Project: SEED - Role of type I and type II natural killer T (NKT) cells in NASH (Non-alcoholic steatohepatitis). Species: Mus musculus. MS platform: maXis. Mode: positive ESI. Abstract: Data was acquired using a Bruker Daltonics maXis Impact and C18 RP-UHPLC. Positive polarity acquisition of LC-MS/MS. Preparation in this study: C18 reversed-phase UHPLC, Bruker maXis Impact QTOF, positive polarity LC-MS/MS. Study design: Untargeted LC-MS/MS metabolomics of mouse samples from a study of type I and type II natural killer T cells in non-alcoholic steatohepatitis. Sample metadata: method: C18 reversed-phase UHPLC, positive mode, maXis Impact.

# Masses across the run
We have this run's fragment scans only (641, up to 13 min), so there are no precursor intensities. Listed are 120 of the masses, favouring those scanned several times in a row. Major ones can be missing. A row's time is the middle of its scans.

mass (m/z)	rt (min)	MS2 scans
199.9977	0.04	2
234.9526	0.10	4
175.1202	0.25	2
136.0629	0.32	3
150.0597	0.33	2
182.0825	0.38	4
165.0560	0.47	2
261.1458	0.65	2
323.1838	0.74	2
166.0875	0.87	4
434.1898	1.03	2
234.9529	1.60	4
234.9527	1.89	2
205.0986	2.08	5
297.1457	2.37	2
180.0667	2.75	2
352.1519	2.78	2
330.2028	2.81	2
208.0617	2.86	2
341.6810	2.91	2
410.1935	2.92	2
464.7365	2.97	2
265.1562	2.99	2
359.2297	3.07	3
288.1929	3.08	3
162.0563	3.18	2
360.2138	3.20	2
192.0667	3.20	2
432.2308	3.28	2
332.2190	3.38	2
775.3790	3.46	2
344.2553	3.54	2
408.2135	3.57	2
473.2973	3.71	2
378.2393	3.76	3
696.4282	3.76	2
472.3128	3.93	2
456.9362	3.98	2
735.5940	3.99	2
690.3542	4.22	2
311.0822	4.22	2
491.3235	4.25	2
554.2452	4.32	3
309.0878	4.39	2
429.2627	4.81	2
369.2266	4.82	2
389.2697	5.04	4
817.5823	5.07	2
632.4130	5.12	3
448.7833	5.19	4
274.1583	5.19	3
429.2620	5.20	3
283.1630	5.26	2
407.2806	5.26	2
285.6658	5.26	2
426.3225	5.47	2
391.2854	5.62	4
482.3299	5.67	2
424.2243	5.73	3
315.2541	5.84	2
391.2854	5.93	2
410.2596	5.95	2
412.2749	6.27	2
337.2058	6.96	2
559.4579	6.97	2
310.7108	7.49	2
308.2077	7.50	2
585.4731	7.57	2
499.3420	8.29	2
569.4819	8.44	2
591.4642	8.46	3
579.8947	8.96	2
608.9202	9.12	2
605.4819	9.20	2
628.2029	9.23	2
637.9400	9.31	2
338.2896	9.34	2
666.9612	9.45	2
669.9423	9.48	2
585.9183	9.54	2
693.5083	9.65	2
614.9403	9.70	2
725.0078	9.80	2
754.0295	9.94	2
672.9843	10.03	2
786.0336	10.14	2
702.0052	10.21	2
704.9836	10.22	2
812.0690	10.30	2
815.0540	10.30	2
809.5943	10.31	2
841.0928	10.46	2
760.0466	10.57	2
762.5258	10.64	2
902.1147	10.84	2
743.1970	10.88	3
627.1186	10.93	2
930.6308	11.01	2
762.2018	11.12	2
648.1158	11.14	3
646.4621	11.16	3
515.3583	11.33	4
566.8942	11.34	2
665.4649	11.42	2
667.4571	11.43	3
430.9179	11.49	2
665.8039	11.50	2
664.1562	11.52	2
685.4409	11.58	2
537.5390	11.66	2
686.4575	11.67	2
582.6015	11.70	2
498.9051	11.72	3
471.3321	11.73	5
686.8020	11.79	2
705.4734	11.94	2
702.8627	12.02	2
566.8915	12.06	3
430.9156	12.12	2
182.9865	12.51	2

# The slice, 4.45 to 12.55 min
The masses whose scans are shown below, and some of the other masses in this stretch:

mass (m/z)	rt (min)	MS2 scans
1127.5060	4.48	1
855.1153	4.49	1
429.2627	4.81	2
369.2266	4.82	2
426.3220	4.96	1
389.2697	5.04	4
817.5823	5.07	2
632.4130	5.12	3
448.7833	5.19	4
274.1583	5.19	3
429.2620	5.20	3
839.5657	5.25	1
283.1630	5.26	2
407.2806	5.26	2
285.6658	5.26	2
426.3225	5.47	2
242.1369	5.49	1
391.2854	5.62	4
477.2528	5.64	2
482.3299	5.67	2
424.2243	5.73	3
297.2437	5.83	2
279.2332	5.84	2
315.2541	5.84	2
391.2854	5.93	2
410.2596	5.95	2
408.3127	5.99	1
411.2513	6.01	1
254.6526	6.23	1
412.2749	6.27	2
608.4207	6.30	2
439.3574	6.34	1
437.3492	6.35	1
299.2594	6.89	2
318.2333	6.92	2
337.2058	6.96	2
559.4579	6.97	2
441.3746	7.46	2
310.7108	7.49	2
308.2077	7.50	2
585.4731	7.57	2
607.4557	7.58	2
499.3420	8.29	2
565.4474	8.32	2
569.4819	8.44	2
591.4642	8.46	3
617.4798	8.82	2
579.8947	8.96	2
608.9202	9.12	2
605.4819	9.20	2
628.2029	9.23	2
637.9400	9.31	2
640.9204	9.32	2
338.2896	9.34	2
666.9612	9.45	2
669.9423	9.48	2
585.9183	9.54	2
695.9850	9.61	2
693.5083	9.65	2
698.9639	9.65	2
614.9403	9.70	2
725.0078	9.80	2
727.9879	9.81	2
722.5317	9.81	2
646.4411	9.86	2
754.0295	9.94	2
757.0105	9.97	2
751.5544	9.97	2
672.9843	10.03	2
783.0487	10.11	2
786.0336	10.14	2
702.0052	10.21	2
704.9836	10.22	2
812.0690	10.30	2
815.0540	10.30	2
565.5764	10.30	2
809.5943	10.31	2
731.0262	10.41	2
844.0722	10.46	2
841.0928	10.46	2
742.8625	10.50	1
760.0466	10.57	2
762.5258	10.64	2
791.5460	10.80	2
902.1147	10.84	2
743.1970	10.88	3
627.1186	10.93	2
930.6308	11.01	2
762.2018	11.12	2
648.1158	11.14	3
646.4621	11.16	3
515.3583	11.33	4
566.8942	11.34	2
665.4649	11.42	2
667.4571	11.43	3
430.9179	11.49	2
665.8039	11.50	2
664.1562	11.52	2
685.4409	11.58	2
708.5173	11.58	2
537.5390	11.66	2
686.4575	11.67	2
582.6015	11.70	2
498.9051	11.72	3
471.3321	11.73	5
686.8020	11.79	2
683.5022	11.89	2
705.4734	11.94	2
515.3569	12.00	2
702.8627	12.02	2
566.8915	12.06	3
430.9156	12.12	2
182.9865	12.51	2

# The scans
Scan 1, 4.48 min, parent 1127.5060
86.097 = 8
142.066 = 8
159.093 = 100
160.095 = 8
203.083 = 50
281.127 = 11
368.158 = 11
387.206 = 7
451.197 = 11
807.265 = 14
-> Fragments with one fitting formula: 142.066 C10H8N+, 86.097 C5H12N+. No formula scored well. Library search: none.

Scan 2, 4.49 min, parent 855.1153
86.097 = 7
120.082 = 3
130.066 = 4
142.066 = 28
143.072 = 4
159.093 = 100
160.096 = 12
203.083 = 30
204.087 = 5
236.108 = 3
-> Fragments with one fitting formula: 142.066 C10H8N+, 86.097 C5H12N+. No formula scored well. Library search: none.

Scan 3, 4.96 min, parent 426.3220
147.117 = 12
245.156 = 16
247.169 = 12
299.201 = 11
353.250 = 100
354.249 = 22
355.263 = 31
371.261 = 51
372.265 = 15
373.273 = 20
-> No formula scored well. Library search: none.

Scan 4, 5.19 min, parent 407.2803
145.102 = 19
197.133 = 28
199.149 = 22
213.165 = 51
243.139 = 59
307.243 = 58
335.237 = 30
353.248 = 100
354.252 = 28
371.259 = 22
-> [M+H]+, C24H38O5, CC(CCC(=O)O)C1CCC2C3C(O)CC4CC(O)CCC4(C)C3CC(=O)C12C, 3-alpha-7-beta-12-keto [level 2].
Peaks: 371.259 = C24H35O3+ loss of 2 H2O; 353.248 = C24H33O2+ loss of 3 H2O; 335.237 = C24H31O+; 307.243 = C23H31+; 213.165 = C16H21+ loss of C8H18O5; 199.149 = C15H19+; 197.133 = C15H17+; 145.102 = C11H13+

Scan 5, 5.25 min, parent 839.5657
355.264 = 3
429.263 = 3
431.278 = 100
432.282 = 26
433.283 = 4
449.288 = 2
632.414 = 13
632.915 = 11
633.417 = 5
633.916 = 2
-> The ion is C48H80NaO10+. A better scan would help confirm this. Estimated probability 0.92.

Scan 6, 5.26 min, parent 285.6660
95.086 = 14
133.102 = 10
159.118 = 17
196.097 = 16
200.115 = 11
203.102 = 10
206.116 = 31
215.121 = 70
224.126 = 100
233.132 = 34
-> No formula scored well. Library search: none.

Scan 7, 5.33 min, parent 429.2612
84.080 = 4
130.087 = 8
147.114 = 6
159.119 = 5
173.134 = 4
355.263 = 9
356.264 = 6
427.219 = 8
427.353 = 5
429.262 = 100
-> Comes out with scan 4, and the two masses fit one molecule, C24H38O5, as [M+H]+ there and [M+Na]+ here. Going by this scan only: Neutral losses: C2H2O3 to 355.263. Fragments with one fitting formula: 173.134 C13H17+, 84.080 C5H10N+. Often a marker: 84.080 (lysine or pipecolate immonium); isomers are possible. No formula scored well. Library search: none.

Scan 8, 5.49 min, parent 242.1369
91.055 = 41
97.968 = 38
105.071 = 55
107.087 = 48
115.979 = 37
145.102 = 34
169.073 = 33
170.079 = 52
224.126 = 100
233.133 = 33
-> Neutral losses: H2O to 224.126. Formula candidates: C10H21NNaO4+ 0.16. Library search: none.

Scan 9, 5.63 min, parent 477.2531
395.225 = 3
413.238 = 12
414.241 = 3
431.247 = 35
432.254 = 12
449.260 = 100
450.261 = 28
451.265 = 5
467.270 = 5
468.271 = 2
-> Neutral losses: CO to 449.260, CH2O2 to 431.247, CH2O2 + H2O to 413.238. Formula candidates: C26H37O8+ 0.20; C25H38N2O5P+ 0.15. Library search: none.

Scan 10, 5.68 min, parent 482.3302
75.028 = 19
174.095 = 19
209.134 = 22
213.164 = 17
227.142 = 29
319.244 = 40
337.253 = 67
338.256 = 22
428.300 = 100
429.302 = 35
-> Tentatively CSCCNC(=O)CCC(C)C1CCC2C3C(O)CC4CC(O)CCC4(C)C3CC(O)C12C (C27H47NO4S, [M+H]+). Estimated probability 0.52. Likely class: Steroids and steroid derivatives.
Structure candidates for C27H47NO4S [M+H]+, most likely first: CSCCNC(=O)CCC(C)C1CCC2C3C(O)CC4CC(O)CCC4(C)C3CC(O)C12C, p=52%; CSCCNC(=O)CCC(C)C1CCC2C3C(O)C(O)C4CC(O)CCC4(C)C3CCC12C, p=9%; none of these, p=39%
Peaks: 428.300 = C27H42NOS+ loss of 3 H2O; 337.253 = C24H33O+; 319.244 = C24H31+; 213.164 = C16H21+; 209.134 = C16H17+; 174.095 = C8H16NOS+; 75.028 = C3H7S+

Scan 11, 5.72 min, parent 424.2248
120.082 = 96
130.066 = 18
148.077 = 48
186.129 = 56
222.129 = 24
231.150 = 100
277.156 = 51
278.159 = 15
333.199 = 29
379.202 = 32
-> C24H30N3O4+; most likely C24H29N3O4 as [M+H]+. No structure assigned. Estimated probability 0.78. Likely class: Carboxylic acids and derivatives.
Peaks: 379.202 = C23H27N2O3+ loss of CH3NO; 333.199 = C22H25N2O+ loss of C2H5NO3; 277.156 = C15H21N2O3+ loss of C9H9NO; 231.150 = C14H19N2O+ loss of C10H11NO3; 222.129 = C16H16N+; 186.129 = C13H16N+; 148.077 = C9H10NO+; 130.066 = C9H8N+; 120.082 = C8H10N+

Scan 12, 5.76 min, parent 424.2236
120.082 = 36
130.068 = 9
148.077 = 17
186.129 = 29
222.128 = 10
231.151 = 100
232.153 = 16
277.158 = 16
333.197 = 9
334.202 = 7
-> C24H30N3O4+; most likely C24H29N3O4 as [M+H]+. No structure assigned. A better scan would help confirm this. Estimated probability 0.72.
Peaks: 277.158 = C15H21N2O3+ loss of C9H9NO; 231.151 = C14H19N2O+ loss of C10H11NO3; 222.128 = C16H16N+; 186.129 = C13H16N+; 148.077 = C9H10NO+; 120.082 = C8H10N+

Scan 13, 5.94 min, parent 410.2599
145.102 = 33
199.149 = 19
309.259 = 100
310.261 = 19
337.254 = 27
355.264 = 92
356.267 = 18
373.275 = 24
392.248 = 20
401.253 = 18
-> No formula scored well. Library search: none.

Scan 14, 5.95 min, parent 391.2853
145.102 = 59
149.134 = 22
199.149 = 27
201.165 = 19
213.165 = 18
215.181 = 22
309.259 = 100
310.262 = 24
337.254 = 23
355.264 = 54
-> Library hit: 12-Ketolithocholic acid; C24H38O4; [M+H]+; CC(CCC(=O)O)C1CCC2C3CCC4CC(O)CCC4(C)C3CC(=O)C12C.
Peaks: 355.264 = C24H35O2+ loss of 2 H2O; 337.254 = C24H33O+ loss of 3 H2O; 309.259 = C23H33+; 215.181 = C16H23+ loss of C8H16O4; 213.165 = C16H21+ loss of C8H18O4; 201.165 = C15H21+ loss of C9H18O4; 199.149 = C15H19+ loss of C9H20O4; 149.134 = C11H17+; 145.102 = C11H13+

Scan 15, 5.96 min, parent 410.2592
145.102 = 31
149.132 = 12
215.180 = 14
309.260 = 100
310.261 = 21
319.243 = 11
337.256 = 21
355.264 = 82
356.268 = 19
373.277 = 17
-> Fragments with one fitting formula: 145.102 C11H13+. No formula scored well. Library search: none.

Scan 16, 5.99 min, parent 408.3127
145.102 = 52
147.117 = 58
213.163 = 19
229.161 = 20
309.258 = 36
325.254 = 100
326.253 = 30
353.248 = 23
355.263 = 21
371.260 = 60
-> Appears at about the same time as scan 14, and the two masses fit one molecule, C24H38O4, as [M+H]+ there and [M+NH4]+ here. [M+NH4]+ of C24H38O4; probably 12-Ketolithocholic acid, CC(CCC(=O)O)C1CCC2C3CCC4CC(O)CCC4(C)C3CC(=O)C12C or a near isomer. Estimated probability 0.85.
Structure candidates for C24H38O4 [M+NH4]+, most likely first: 12-Ketolithocholic acid, CC(CCC(=O)O)C1CCC2C3CCC4CC(O)CCC4(C)C3CC(=O)C12C, p=39%; 7alpha-hydroxy-3-oxo-5beta-cholan-24-oate, CC(CCC(=O)O)C1CCC2C3C(O)CC4CC(=O)CCC4(C)C3CCC12C, p=8%; 7beta-Hydroxy-12-oxo-5beta-cholan-24-oic Acid, CC(CCC(=O)O)C1CCC2C3C(O)CC4CCCCC4(C)C3CC(=O)C12C, p=5%; CC(CCC(=O)O)C1CCC2C3CC(=O)C4CC(O)CCC4(C)C3CCC12C, p=3%; none of these, p=45%
Peaks: 325.254 = C23H33O+; 309.258 = C23H33+; 147.117 = C11H15+; 145.102 = C11H13+

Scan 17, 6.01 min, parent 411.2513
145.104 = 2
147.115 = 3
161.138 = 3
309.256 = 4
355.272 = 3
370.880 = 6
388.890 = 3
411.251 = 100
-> Tentative composition C24H36NaO4+.

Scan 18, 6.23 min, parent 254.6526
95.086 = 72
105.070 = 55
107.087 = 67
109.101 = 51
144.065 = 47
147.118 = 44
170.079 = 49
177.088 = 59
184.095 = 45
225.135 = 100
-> No formula scored well. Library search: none.

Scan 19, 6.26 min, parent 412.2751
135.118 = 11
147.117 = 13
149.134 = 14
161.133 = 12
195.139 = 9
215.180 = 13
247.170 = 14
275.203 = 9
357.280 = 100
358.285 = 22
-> Fragments with one fitting formula: 149.134 C11H17+, 147.117 C11H15+, 135.118 C10H15+. No formula scored well. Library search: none.

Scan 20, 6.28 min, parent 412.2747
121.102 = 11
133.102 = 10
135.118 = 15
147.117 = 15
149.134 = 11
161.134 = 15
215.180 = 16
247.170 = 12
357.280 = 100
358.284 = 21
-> Fragments with one fitting formula: 161.134 C12H17+, 149.134 C11H17+, 135.118 C10H15+, 133.102 C10H13+. No formula scored well. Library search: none.

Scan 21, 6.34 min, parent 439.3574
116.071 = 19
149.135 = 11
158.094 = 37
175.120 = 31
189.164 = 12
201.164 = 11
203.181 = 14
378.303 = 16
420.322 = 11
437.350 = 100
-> The ion is C30H47O2+. Much of the strong signal is not assigned to this ion.

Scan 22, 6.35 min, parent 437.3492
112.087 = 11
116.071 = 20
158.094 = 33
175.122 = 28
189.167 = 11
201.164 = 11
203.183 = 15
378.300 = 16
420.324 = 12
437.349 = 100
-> Likely the lipid FA 18:2 amide of arginine (C24H44N4O3, [M+H]+). Estimated probability 0.77.
Peaks: 437.349 = C24H45N4O3+ (precursor); 420.324 = C24H42N3O3+ loss of NH3; 378.300 = C21H38N4O2+•; 201.164 = C15H21+; 189.167 = C14H21+; 158.094 = C6H12N3O2+; 116.071 = C5H10NO2+; 112.087 = C5H10N3+

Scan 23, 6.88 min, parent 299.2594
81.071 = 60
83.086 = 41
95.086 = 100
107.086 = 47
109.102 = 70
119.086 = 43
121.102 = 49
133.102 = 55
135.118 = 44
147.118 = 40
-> Tentatively the lipid FA 18:1;O (C18H34O3, [M+H]+). Estimated probability 0.51.
Peaks: 147.118 = C11H15+; 135.118 = C10H15+; 133.102 = C10H13+; 121.102 = C9H13+; 119.086 = C9H11+; 109.102 = C8H13+ loss of C10H22O3; 107.086 = C8H11+; 95.086 = C7H11+; 83.086 = C6H11+; 81.071 = C6H9+

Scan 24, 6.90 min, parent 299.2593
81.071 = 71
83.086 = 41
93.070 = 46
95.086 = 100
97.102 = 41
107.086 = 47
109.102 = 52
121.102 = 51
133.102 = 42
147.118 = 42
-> Tentatively the lipid FA 18:1;O (C18H34O3, [M+H]+). Estimated probability 0.51.
Peaks: 147.118 = C11H15+; 133.102 = C10H13+; 121.102 = C9H13+; 109.102 = C8H13+ loss of C10H22O3; 107.086 = C8H11+; 97.102 = C7H13+; 95.086 = C7H11+; 93.070 = C7H9+; 83.086 = C6H11+; 81.071 = C6H9+

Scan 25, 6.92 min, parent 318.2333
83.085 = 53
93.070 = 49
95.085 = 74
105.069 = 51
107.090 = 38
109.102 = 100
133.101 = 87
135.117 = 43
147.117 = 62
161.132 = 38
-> Fragments with one fitting formula: 109.102 C8H13+, 93.070 C7H9+, 83.085 C6H11+. No formula scored well. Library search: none.

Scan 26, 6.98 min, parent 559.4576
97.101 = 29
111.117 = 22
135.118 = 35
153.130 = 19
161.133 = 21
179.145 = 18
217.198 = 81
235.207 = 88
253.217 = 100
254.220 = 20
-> Tentative composition C32H63O7+. Estimated probability 0.53.
Structure candidates for C32H62O7 [M+H]+, most likely first: O=C(O)CCCCCCCCC(O)CCCCCCOC(=O)CCCCCCCCC(O)CCCCCCO, p=7%; O=C(O)CCCCCCCCC(CCCCCCO)OC(=O)CCCCCCCCC(O)CCCCCCO, p=6%; none of these, p=87%
Peaks: 253.217 = C16H29O2+; 235.207 = C16H27O+; 217.198 = C16H25+; 179.145 = C12H19O+; 161.133 = C12H17+; 135.118 = C10H15+; 111.117 = C8H15+; 97.101 = C7H13+

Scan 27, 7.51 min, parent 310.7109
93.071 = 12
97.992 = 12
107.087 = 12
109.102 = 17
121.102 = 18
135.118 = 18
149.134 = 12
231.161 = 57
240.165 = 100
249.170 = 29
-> Fragments with one fitting formula: 109.102 C8H13+, 107.087 C8H11+, 93.071 C7H9+. No formula scored well. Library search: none.

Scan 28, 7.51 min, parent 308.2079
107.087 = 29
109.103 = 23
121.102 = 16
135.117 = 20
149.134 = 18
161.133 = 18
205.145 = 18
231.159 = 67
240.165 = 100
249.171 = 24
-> Fragments with one fitting formula: 149.134 C11H17+, 135.117 C10H15+, 109.103 C8H13+, 107.087 C8H11+. No formula scored well. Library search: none.

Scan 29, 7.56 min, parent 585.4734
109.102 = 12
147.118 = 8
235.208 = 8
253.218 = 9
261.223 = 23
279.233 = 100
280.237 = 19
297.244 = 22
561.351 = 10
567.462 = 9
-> Tentative composition C34H65O7+.
Peaks: 567.462 = C34H63O6+ loss of H2O; 297.244 = C18H33O3+; 279.233 = C18H31O2+; 261.223 = C18H29O+; 253.218 = C16H29O2+; 235.208 = C16H27O+; 147.118 = C11H15+; 109.102 = C8H13+

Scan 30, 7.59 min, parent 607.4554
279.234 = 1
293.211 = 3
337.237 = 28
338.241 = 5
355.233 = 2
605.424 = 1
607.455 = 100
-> Tentative composition C34H64NaO7+.

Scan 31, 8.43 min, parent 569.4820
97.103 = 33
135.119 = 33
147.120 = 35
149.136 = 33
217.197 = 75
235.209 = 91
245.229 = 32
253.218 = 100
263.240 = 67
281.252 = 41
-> Fragments with one fitting formula: 97.103 C7H13+. No formula scored well. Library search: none.

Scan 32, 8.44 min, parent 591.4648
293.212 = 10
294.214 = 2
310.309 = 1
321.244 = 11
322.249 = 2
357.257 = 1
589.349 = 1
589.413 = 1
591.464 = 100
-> Tentative composition C34H64NaO6+. A better scan would help confirm this. Estimated probability 0.55.

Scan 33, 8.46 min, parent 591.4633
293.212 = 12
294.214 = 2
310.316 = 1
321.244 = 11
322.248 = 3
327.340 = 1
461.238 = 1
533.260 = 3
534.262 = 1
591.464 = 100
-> Tentative composition C34H64NaO6+. A better scan would help confirm this. Estimated probability 0.67.

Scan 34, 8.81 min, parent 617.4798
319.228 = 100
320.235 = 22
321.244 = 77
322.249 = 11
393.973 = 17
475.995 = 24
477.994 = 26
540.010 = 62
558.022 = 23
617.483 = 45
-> Tentative composition C36H66NaO6+. A better scan would help confirm this. Estimated probability 0.75.

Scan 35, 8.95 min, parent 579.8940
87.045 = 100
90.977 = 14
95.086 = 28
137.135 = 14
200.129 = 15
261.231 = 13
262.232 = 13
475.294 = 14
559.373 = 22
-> Fragments with one fitting formula: 95.086 C7H11+, 87.045 C4H7O2+. No formula scored well. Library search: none.

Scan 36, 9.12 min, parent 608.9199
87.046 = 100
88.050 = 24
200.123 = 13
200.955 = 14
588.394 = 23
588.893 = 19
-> Reads as siloxane background ion. A better scan would help confirm this. Estimated probability 0.77.

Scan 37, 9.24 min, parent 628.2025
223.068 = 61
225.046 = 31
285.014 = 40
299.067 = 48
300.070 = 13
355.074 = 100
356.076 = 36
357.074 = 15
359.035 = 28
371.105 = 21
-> Reads as siloxane background ion. A better scan would help confirm this. Estimated probability 0.93.

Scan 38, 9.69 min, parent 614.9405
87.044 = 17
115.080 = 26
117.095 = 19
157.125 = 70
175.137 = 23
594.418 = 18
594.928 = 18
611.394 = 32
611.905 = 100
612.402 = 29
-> Fragments with one fitting formula: 157.125 C9H17O2+, 87.044 C4H7O2+. No formula scored well. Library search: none.

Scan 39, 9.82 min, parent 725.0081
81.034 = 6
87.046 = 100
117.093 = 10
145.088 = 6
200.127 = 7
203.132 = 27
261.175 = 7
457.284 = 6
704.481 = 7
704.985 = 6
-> Fragments with one fitting formula: 117.093 C6H13O2+, 87.046 C4H7O2+. No formula scored well. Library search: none.

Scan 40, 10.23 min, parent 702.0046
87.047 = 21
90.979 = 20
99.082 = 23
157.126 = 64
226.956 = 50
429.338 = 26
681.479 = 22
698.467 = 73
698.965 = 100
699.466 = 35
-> Fragments with one fitting formula: 99.082 C6H11O+. No formula scored well. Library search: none.

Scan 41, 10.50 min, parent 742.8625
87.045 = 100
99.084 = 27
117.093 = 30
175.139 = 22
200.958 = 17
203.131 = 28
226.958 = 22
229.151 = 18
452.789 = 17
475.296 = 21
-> Fragments with one fitting formula: 117.093 C6H13O2+, 87.045 C4H7O2+. No formula scored well. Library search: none.

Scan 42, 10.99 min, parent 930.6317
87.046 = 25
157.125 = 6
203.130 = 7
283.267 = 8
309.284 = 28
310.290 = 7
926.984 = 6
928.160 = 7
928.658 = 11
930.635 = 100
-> Fragments with one fitting formula: 87.046 C4H7O2+. No formula scored well. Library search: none.

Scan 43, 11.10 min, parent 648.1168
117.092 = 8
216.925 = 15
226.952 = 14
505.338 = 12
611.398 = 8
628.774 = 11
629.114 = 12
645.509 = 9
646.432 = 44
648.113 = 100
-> Reads as inorganic or metal-containing ion. A better scan would help confirm this. Estimated probability 0.78.

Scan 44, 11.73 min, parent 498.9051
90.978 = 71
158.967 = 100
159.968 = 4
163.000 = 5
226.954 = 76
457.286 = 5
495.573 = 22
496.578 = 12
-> Reads as salt cluster ion. Estimated probability 0.96.

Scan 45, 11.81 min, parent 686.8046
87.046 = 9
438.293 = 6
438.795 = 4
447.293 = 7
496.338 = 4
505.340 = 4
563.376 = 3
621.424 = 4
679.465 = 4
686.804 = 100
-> Reads as inorganic or metal-containing ion. A better scan would help confirm this. Estimated probability 0.78.

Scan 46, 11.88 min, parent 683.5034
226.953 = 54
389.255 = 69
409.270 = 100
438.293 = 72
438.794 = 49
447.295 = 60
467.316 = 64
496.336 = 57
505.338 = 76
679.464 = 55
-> No formula scored well. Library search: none.

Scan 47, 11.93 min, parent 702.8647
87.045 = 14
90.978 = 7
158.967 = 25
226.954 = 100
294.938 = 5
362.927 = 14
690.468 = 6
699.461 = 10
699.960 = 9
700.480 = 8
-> Reads as salt cluster ion. Estimated probability 0.82.

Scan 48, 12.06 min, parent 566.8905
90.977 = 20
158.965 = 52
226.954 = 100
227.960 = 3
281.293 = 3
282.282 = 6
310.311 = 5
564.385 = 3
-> Reads as salt cluster ion. Estimated probability 0.80.

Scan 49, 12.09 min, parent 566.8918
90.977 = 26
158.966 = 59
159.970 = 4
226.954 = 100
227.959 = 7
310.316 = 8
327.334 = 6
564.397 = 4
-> Reads as salt cluster ion. Estimated probability 0.80.

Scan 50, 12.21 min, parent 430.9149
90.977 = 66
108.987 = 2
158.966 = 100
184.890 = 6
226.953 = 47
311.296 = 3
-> Reads as salt cluster ion. Estimated probability 0.80.

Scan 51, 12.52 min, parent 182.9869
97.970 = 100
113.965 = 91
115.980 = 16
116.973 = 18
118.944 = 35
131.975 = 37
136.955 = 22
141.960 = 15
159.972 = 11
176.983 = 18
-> Reads as inorganic or metal-containing ion. Estimated probability 0.80.

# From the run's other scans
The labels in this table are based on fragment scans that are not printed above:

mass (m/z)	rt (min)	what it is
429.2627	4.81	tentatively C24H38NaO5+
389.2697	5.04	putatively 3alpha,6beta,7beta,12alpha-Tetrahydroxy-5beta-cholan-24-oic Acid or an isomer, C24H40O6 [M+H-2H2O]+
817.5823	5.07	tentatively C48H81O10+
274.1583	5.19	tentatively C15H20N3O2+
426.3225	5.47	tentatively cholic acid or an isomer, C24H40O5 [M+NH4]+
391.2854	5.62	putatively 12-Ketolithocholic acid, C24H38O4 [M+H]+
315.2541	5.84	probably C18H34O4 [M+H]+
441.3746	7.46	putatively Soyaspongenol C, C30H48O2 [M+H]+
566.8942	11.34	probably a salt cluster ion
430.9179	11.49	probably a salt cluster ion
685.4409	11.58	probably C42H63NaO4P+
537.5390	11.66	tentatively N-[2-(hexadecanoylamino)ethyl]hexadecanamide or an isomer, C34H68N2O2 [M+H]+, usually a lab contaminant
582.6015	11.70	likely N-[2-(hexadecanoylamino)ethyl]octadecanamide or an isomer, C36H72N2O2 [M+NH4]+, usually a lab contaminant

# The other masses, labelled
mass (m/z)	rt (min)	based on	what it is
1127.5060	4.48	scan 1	no label
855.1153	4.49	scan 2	no label
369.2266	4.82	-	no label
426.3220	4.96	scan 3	no label
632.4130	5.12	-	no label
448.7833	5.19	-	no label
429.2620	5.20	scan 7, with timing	probably [M+Na]+ of the molecule that gives 407.2806 (putatively 3-alpha-7-beta-12-keto)
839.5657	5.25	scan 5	probably C48H80NaO10+
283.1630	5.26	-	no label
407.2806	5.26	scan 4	putatively 3-alpha-7-beta-12-keto, C24H38O5 [M+H]+
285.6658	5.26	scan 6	no label
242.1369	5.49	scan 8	no label
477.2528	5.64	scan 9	no label
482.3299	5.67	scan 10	tentatively CSCCNC(=O)CCC(C)C1CCC2C3C(O)CC4CC(O)CCC4(C)C3CC(O)C12C, C27H47NO4S [M+H]+
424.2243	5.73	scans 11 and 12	probably C24H29N3O4 [M+H]+
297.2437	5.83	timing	probably [M+H-H2O]+ of the molecule that gives 315.2541 (C18H34O4)
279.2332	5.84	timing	probably [M+H-2H2O]+ of the molecule that gives 315.2541 (C18H34O4)
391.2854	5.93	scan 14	putatively 12-Ketolithocholic acid, C24H38O4 [M+H]+
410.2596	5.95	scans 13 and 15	no label
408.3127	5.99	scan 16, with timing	probably [M+NH4]+ of the molecule that gives 391.2854 (putatively 12-Ketolithocholic acid)
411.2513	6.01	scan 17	tentatively C24H36NaO4+
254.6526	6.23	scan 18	no label
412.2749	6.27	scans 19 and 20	no label
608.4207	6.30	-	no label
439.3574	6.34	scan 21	probably C30H47O2+ (the spectrum may be mixed)
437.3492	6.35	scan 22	likely FA 18:2 amide of arginine, C24H44N4O3 [M+H]+
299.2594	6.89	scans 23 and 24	tentatively FA 18:1;O, C18H34O3 [M+H]+
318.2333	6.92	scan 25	no label
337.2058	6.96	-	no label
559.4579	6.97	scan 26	tentatively C32H63O7+
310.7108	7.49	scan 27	no label
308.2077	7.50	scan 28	no label
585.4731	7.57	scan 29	tentatively C34H65O7+
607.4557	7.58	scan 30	tentatively C34H64NaO7+
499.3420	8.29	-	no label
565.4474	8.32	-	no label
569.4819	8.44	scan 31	no label
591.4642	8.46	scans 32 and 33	tentatively C34H64NaO6+
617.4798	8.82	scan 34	tentatively C36H66NaO6+
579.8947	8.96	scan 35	no label
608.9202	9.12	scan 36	probably a siloxane background ion
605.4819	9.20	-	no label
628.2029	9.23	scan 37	probably a siloxane background ion
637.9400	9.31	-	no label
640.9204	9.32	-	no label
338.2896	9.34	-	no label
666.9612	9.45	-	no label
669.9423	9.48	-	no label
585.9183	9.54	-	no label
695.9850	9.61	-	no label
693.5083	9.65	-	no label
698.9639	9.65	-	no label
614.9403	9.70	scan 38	no label
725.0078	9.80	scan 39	no label
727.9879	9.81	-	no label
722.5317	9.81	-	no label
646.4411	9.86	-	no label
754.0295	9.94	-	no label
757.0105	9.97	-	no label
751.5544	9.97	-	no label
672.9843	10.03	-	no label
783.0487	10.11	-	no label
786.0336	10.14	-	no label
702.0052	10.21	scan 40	no label
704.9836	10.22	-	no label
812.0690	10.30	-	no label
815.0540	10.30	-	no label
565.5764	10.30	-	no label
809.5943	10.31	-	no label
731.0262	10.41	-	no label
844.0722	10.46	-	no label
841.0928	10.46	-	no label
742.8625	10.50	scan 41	no label
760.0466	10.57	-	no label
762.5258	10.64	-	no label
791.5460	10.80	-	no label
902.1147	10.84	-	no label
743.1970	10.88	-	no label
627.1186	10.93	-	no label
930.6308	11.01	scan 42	no label
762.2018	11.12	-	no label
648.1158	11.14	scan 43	probably an inorganic or metal-containing ion
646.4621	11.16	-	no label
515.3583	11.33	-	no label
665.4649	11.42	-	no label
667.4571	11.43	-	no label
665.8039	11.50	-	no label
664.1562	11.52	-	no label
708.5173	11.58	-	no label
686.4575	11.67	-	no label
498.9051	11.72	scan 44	probably a salt cluster ion
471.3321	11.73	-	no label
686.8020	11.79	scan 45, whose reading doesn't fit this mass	no label
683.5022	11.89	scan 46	no label
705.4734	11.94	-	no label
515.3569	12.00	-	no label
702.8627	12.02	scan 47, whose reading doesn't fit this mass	no label
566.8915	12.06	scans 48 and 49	probably a salt cluster ion
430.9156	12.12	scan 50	probably a salt cluster ion
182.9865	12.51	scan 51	probably an inorganic or metal-containing ion

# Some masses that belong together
- At 5.26 min, 2 masses probably come from one molecule, putatively 3-alpha-7-beta-12-keto (C24H38O5): 407.2806 [M+H]+ and 429.2620 [M+Na]+.
- At 5.84 min, 3 masses probably come from one molecule, C18H34O4: 315.2541 [M+H]+, 297.2437 [M+H-H2O]+ and 279.2332 [M+H-2H2O]+.
- At 5.93 min, 2 masses probably come from one molecule, putatively 12-Ketolithocholic acid (C24H38O4): 391.2854 [M+H]+ and 408.3127 [M+NH4]+.